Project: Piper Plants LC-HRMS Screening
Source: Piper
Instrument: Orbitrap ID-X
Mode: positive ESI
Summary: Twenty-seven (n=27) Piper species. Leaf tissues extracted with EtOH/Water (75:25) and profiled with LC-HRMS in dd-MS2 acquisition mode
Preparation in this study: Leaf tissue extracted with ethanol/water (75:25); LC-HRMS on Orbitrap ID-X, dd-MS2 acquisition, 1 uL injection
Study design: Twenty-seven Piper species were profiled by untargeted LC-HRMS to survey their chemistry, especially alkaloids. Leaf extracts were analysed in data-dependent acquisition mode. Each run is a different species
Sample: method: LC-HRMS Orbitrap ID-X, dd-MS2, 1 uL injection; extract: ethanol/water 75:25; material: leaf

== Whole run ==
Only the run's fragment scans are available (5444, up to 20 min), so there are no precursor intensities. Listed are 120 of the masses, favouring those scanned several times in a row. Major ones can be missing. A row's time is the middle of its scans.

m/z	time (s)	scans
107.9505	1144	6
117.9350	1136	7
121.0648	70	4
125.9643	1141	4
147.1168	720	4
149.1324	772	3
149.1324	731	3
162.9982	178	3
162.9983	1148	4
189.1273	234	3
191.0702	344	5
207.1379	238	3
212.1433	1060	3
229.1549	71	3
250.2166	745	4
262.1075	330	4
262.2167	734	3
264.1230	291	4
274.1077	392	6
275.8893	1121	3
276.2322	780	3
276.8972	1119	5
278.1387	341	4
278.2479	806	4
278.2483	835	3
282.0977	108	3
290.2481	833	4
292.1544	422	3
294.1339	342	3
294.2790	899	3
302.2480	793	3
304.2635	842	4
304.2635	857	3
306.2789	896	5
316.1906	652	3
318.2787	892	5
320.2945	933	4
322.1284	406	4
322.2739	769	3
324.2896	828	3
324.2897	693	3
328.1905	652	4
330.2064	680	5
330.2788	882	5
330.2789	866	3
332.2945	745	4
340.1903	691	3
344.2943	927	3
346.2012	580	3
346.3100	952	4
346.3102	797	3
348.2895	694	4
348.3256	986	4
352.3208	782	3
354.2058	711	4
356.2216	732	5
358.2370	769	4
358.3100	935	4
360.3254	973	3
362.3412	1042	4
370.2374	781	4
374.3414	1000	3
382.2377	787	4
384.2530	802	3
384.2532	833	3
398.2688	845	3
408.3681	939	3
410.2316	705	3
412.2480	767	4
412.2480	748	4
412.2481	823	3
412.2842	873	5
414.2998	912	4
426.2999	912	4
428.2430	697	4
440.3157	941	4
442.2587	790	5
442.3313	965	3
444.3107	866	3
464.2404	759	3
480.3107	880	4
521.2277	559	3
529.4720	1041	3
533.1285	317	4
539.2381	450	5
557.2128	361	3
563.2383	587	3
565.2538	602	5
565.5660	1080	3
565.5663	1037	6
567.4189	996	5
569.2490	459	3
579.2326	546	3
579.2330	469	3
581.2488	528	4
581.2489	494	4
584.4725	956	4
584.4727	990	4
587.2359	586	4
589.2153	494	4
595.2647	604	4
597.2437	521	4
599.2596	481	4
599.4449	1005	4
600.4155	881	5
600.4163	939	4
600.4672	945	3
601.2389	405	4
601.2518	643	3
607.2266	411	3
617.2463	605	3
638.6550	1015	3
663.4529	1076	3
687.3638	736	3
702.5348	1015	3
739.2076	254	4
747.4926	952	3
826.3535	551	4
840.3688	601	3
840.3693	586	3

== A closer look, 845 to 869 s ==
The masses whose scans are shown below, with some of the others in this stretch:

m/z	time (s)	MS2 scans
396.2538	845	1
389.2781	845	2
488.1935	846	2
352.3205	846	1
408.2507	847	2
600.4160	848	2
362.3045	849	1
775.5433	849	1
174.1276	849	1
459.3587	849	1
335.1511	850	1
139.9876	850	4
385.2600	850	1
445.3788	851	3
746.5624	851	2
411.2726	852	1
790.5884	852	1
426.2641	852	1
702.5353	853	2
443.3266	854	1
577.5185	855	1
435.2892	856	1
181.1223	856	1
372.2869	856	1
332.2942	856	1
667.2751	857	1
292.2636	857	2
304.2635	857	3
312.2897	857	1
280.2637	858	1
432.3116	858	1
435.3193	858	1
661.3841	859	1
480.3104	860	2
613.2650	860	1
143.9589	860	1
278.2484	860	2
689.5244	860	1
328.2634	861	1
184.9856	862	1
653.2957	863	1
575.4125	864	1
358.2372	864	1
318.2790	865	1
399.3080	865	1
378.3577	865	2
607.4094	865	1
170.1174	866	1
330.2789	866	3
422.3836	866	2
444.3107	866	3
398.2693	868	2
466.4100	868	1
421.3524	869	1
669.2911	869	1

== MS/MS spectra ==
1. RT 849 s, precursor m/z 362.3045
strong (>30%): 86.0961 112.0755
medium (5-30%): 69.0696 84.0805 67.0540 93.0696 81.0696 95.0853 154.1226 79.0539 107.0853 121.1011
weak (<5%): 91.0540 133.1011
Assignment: Composition C23H40NO2+; not identified further.
Fragment ions: 67.0540 = C5H7+; 69.0696 = C5H9+; 79.0539 = C6H7+; 81.0696 = C6H9+; 84.0805 = C5H10N+; 86.0961 = C5H12N+; 91.0540 = C7H7+; 93.0696 = C7H9+; 95.0853 = C7H11+; 107.0853 = C8H11+; 112.0755 = C6H10NO+; 121.1011 = C9H13+; 133.1011 = C10H13+; 154.1226 = C9H16NO+

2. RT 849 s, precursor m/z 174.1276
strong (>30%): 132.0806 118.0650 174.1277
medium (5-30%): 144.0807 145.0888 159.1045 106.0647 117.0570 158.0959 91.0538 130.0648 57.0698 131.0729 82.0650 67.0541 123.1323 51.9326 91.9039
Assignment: Putatively 2,2,4-Trimethyl-1,2-dihydroquinoline (C12H15N, [M+H]+): CC1=CC(C)(C)Nc2ccccc21. Compound class: Organoheterocyclic compounds / Quinolines and derivatives.
Fragment ions: 57.0698 = C4H9+; 91.0538 = C7H7+; 106.0647 = C7H8N+; 117.0570 = C8H7N+•; 118.0650 = C8H8N+; 130.0648 = C9H8N+; 131.0729 = C9H9N+•; 132.0806 = C9H10N+; 144.0807 = C10H10N+; 145.0888 = C10H11N+•; 158.0959 = C11H12N+; 159.1045 = C11H13N+•; 174.1277 = C12H16N+ (precursor)

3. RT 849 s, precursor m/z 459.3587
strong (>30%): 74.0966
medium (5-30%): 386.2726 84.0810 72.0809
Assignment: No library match. Tentative formulas, best first: C28H47N2O3+ 0.32. By mass alone: 84.0810 C5H10N+, 74.0966 C4H12N+, 72.0809 C4H10N+.

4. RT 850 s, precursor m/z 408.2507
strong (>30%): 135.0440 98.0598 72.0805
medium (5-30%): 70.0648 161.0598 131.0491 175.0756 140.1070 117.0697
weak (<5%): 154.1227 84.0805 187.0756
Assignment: Ion C24H35NNaO3+, likely [M+Na]+ of C24H35NO3; structure open. Likely class: Benzodioxoles. Another ion of the same compound would help confirm this.
Fragment ions: 70.0648 = C4H8N+; 72.0805 = C4H10N+; 84.0805 = C5H10N+; 98.0598 = C5H8NO+; 117.0697 = C9H9+; 131.0491 = C9H7O+; 135.0440 = C8H7O2+; 140.1070 = C8H14NO+; 154.1227 = C9H16NO+; 161.0598 = C10H9O2+; 175.0756 = C11H11O2+; 187.0756 = C12H11O2+

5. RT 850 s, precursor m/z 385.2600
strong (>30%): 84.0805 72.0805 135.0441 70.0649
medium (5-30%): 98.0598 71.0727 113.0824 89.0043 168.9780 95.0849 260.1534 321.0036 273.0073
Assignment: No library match. Tentative formulas, best first: C22H33N4O2+ 0.63. If right, neutral C22H32N4O2, [M+H]+. Assuming C22H33N4O2+: fragments: 135.0441 C8H7O2+, 113.0824 C4H9N4+, 98.0598 C5H8NO+, 95.0849 C7H11+, 84.0805 C5H10N+, 72.0805 C4H10N+, 70.0649 C4H8N+.

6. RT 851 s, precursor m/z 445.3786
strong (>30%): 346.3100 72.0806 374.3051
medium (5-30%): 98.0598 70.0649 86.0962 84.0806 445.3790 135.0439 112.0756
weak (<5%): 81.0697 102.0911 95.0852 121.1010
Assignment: Ion C28H49N2O2+, likely [M+H]+ of C28H48N2O2; structure open.
Fragment ions: 70.0649 = C4H8N+; 72.0806 = C4H10N+; 81.0697 = C6H9+; 84.0806 = C5H10N+; 86.0962 = C5H12N+; 95.0852 = C7H11+; 98.0598 = C5H8NO+; 102.0911 = C5H12NO+; 112.0756 = C6H10NO+; 121.1010 = C9H13+; 135.0439 = C8H7O2+; 346.3100 = C23H40NO+; 374.3051 = C24H40NO2+; 445.3790 = C28H49N2O2+ (precursor)

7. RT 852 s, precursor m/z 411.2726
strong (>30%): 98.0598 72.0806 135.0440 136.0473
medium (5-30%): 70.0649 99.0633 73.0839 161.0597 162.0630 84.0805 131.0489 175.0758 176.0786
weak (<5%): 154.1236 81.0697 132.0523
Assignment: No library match. No formula scored well. By mass alone: 98.0598 C5H8NO+, 84.0805 C5H10N+, 72.0806 C4H10N+, 70.0649 C4H8N+.

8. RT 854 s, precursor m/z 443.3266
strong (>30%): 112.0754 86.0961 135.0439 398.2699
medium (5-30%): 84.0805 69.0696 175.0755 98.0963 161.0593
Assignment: Ion formula probably C27H43N2O3+.
Fragment ions: 69.0696 = C5H9+; 84.0805 = C5H10N+; 86.0961 = C5H12N+; 98.0963 = C6H12N+; 112.0754 = C6H10NO+; 135.0439 = C8H7O2+; 161.0593 = C10H9O2+; 175.0755 = C11H11O2+

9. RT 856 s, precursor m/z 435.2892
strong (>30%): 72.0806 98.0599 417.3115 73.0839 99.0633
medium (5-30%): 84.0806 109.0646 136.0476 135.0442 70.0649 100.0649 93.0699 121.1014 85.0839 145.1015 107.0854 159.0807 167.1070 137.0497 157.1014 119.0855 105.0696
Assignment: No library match. No formula scored well. By mass alone: 157.1014 C12H13+, 145.1015 C11H13+, 121.1014 C9H13+, 119.0855 C9H11+, 109.0646 C7H9O+, 107.0854 C8H11+, 105.0696 C8H9+, 98.0599 C5H8NO+, 93.0699 C7H9+, 84.0806 C5H10N+, 72.0806 C4H10N+, 70.0649 C4H8N+.

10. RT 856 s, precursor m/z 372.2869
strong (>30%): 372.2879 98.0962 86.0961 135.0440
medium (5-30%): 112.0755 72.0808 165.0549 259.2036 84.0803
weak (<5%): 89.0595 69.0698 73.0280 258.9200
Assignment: Ion C22H39NNaO2+, likely [M+Na]+ of C22H39NO2; structure open. Another ion of the same compound would help confirm this.
Fragment ions: 69.0698 = C5H9+; 72.0808 = C4H10N+; 73.0280 = C3H5O2+; 84.0803 = C5H10N+; 86.0961 = C5H12N+; 98.0962 = C6H12N+; 112.0755 = C6H10NO+; 135.0440 = C8H7O2+; 259.2036 = C16H28NaO+; 372.2879 = C22H39NNaO2+ (precursor)

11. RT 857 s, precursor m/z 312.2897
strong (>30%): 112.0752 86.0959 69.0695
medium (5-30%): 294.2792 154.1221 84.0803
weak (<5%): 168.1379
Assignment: Ion C19H38NO2+, likely [M+H]+ of C19H37NO2; structure open.
Chance of each structure for C19H37NO2 [M+H]+: O=C(CCCCCCCCCCCCCO)N1CCCCC1 (in silico), p=8%; CCCCCCCCCCCC(O)CC(=O)N1CCCCC1 (in silico), p=6%; not listed, p=86%
Fragment ions: 69.0695 = C5H9+; 84.0803 = C5H10N+; 86.0959 = C5H12N+; 112.0752 = C6H10NO+; 154.1221 = C9H16NO+; 168.1379 = C10H18NO+; 294.2792 = C19H36NO+

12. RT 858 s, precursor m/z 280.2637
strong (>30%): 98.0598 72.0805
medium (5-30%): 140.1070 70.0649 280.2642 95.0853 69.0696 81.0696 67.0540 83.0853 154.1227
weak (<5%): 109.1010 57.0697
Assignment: A weak lead: FA 14:1 amide of pyrrolidine, C18H33NO, [M+H]+.
Fragment ions: 57.0697 = C4H9+; 67.0540 = C5H7+; 69.0696 = C5H9+; 70.0649 = C4H8N+; 72.0805 = C4H10N+; 81.0696 = C6H9+; 83.0853 = C6H11+; 95.0853 = C7H11+; 98.0598 = C5H8NO+; 109.1010 = C8H13+; 140.1070 = C8H14NO+; 154.1227 = C9H16NO+; 280.2642 = C18H34NO+ (precursor)

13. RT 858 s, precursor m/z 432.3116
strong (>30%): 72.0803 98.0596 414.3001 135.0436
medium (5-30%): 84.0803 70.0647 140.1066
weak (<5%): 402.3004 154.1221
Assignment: Composition C26H42NO4+; not identified further. Likely class: Benzodioxoles.
Fragment ions: 70.0647 = C4H8N+; 72.0803 = C4H10N+; 84.0803 = C5H10N+; 98.0596 = C5H8NO+; 135.0436 = C8H7O2+; 140.1066 = C8H14NO+; 154.1221 = C9H16NO+; 402.3004 = C25H40NO3+; 414.3001 = C26H40NO3+

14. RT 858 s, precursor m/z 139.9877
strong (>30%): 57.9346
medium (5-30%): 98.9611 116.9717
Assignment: Likely inorganic or metal-containing ion.

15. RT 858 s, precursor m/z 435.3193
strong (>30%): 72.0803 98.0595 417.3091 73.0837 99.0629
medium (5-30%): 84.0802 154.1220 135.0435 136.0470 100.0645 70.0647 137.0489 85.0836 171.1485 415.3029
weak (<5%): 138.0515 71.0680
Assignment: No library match. Tentative formulas, best first: C23H44N2NaO4+ 0.12. Neutral losses: H2O to 417.3091. By mass alone: 171.1485 C9H19N2O+, 154.1220 C9H16NO+, 98.0595 C5H8NO+, 84.0802 C5H10N+, 72.0803 C4H10N+, 70.0647 C4H8N+.

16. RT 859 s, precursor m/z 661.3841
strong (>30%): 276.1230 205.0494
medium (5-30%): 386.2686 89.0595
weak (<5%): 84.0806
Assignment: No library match. Tentative formulas, best first: C39H53N2O7+ 0.22. By mass alone: 89.0595 C4H9O2+.

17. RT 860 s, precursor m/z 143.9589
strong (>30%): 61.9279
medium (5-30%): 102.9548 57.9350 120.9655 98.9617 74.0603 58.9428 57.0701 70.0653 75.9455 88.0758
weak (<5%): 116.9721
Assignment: Likely inorganic or metal-containing ion.

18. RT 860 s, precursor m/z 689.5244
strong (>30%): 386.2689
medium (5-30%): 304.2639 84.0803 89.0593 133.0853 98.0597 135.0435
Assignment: Ion formula probably C34H74NO12+. The selected precursor is its M+1 isotope peak.

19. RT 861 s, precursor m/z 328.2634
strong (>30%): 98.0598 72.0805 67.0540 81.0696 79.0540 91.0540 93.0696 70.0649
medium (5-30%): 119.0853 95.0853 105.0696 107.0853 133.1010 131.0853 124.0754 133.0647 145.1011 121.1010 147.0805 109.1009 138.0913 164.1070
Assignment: Composition C22H34NO+; not identified further. A better scan would help confirm this.
Fragment ions: 67.0540 = C5H7+; 70.0649 = C4H8N+; 72.0805 = C4H10N+; 79.0540 = C6H7+; 81.0696 = C6H9+; 91.0540 = C7H7+; 93.0696 = C7H9+; 95.0853 = C7H11+; 98.0598 = C5H8NO+; 105.0696 = C8H9+; 107.0853 = C8H11+; 109.1009 = C8H13+; 119.0853 = C9H11+; 121.1010 = C9H13+; 124.0754 = C7H10NO+; 131.0853 = C10H11+; 133.0647 = C9H9O+; 133.1010 = C10H13+; 138.0913 = C8H12NO+; 145.1011 = C11H13+; 147.0805 = C10H11O+; 164.1070 = C10H14NO+

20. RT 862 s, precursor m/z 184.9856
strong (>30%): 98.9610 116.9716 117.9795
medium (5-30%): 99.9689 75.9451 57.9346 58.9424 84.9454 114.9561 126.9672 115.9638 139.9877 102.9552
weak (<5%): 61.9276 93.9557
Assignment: Likely inorganic or metal-containing ion.

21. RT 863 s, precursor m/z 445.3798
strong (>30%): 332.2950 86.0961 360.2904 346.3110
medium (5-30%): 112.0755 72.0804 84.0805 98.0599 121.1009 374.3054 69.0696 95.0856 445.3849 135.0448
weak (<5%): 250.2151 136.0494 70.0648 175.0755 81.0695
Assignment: Ion C28H49N2O2+, likely [M+H]+ of C28H48N2O2; structure open. A better scan would help confirm this.
Fragment ions: 69.0696 = C5H9+; 70.0648 = C4H8N+; 72.0804 = C4H10N+; 81.0695 = C6H9+; 84.0805 = C5H10N+; 86.0961 = C5H12N+; 95.0856 = C7H11+; 98.0599 = C5H8NO+; 112.0755 = C6H10NO+; 121.1009 = C9H13+; 175.0755 = C11H11O2+; 250.2151 = C16H28NO+; 332.2950 = C22H38NO+; 346.3110 = C23H40NO+; 360.2904 = C23H38NO2+; 374.3054 = C24H40NO2+

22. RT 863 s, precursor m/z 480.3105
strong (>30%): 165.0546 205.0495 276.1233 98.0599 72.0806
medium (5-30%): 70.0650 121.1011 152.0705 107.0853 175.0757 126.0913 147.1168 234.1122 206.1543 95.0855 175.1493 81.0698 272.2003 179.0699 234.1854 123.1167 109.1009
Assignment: Ion formula probably C30H42NO4+.
Fragment ions: 70.0650 = C4H8N+; 72.0806 = C4H10N+; 81.0698 = C6H9+; 95.0855 = C7H11+; 98.0599 = C5H8NO+; 107.0853 = C8H11+; 109.1009 = C8H13+; 121.1011 = C9H13+; 123.1167 = C9H15+; 126.0913 = C7H12NO+; 147.1168 = C11H15+; 152.0705 = C8H10NO2+; 165.0546 = C9H9O3+; 175.0757 = C11H11O2+; 179.0699 = C10H11O3+; 205.0495 = C11H9O4+; 206.1543 = C13H20NO+; 234.1122 = C13H16NO3+; 234.1854 = C15H24NO+; 272.2003 = C18H26NO+; 276.1233 = C15H18NO4+

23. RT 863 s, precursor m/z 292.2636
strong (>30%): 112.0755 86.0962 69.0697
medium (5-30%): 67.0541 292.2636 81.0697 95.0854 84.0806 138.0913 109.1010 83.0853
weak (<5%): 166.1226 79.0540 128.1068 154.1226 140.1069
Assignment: Probably FA 14:2 amide of piperidine, C19H33NO, as [M+H]+.
Fragment ions: 67.0541 = C5H7+; 69.0697 = C5H9+; 79.0540 = C6H7+; 81.0697 = C6H9+; 83.0853 = C6H11+; 84.0806 = C5H10N+; 86.0962 = C5H12N+; 95.0854 = C7H11+; 109.1010 = C8H13+; 112.0755 = C6H10NO+; 128.1068 = C7H14NO+; 138.0913 = C8H12NO+; 140.1069 = C8H14NO+; 154.1226 = C9H16NO+; 166.1226 = C10H16NO+; 292.2636 = C19H34NO+ (precursor)

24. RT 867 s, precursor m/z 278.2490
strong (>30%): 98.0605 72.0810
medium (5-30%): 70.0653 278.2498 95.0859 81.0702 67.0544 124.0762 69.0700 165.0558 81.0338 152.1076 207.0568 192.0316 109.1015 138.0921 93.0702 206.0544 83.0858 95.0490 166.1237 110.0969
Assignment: Probably FA 14:2 amide of pyrrolidine, C18H31NO, as [M+H]+.
Fragment ions: 67.0544 = C5H7+; 69.0700 = C5H9+; 70.0653 = C4H8N+; 72.0810 = C4H10N+; 81.0338 = C5H5O+; 81.0702 = C6H9+; 83.0858 = C6H11+; 93.0702 = C7H9+; 95.0490 = C6H7O+; 95.0859 = C7H11+; 98.0605 = C5H8NO+; 109.1015 = C8H13+; 110.0969 = C7H12N+; 124.0762 = C7H10NO+; 138.0921 = C8H12NO+; 152.1076 = C9H14NO+; 278.2498 = C18H32NO+ (precursor)

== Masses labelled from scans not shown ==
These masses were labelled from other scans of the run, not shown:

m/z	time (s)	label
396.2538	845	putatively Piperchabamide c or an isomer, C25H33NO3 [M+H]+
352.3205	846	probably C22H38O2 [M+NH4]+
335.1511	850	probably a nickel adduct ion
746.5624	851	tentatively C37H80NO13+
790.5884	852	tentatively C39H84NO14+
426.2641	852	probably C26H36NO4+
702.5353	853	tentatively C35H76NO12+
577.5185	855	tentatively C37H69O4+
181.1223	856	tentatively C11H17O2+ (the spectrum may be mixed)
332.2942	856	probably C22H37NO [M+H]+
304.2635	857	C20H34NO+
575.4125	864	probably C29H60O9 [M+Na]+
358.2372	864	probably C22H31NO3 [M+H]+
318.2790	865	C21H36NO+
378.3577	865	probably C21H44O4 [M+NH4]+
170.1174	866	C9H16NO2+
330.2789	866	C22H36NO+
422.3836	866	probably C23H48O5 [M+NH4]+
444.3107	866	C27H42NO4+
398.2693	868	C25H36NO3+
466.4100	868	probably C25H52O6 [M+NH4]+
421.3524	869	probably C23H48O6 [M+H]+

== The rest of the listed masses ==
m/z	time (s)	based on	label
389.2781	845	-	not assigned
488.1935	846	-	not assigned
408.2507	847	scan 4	probably C24H35NO3 [M+Na]+
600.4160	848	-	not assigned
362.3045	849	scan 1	C23H40NO2+
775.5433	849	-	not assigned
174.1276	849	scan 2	putatively 2,2,4-Trimethyl-1,2-dihydroquinoline, C12H15N [M+H]+, usually a lab contaminant
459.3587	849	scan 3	not assigned
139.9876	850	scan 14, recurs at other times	probably an inorganic or metal-containing ion (perhaps background, or a peak's tail)
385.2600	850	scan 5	not assigned
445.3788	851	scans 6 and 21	probably C28H48N2O2 [M+H]+
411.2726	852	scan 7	not assigned
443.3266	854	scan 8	tentatively C27H43N2O3+
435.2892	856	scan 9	not assigned
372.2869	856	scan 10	probably C22H39NO2 [M+Na]+
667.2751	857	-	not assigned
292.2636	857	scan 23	likely FA 14:2 amide of piperidine, C19H33NO [M+H]+
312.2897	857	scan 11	probably C19H37NO2 [M+H]+
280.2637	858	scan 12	tentatively FA 14:1 amide of pyrrolidine, C18H33NO [M+H]+
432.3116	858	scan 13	C26H42NO4+
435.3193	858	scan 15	not assigned
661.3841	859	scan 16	not assigned
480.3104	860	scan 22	tentatively C30H42NO4+
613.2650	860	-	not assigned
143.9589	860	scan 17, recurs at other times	probably an inorganic or metal-containing ion (perhaps background, or a peak's tail)
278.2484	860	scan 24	likely FA 14:2 amide of pyrrolidine, C18H31NO [M+H]+
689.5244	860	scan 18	perhaps an isotope peak of C34H74NO12+
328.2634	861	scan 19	probably C22H34NO+
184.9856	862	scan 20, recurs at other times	probably an inorganic or metal-containing ion (perhaps background, or a peak's tail)
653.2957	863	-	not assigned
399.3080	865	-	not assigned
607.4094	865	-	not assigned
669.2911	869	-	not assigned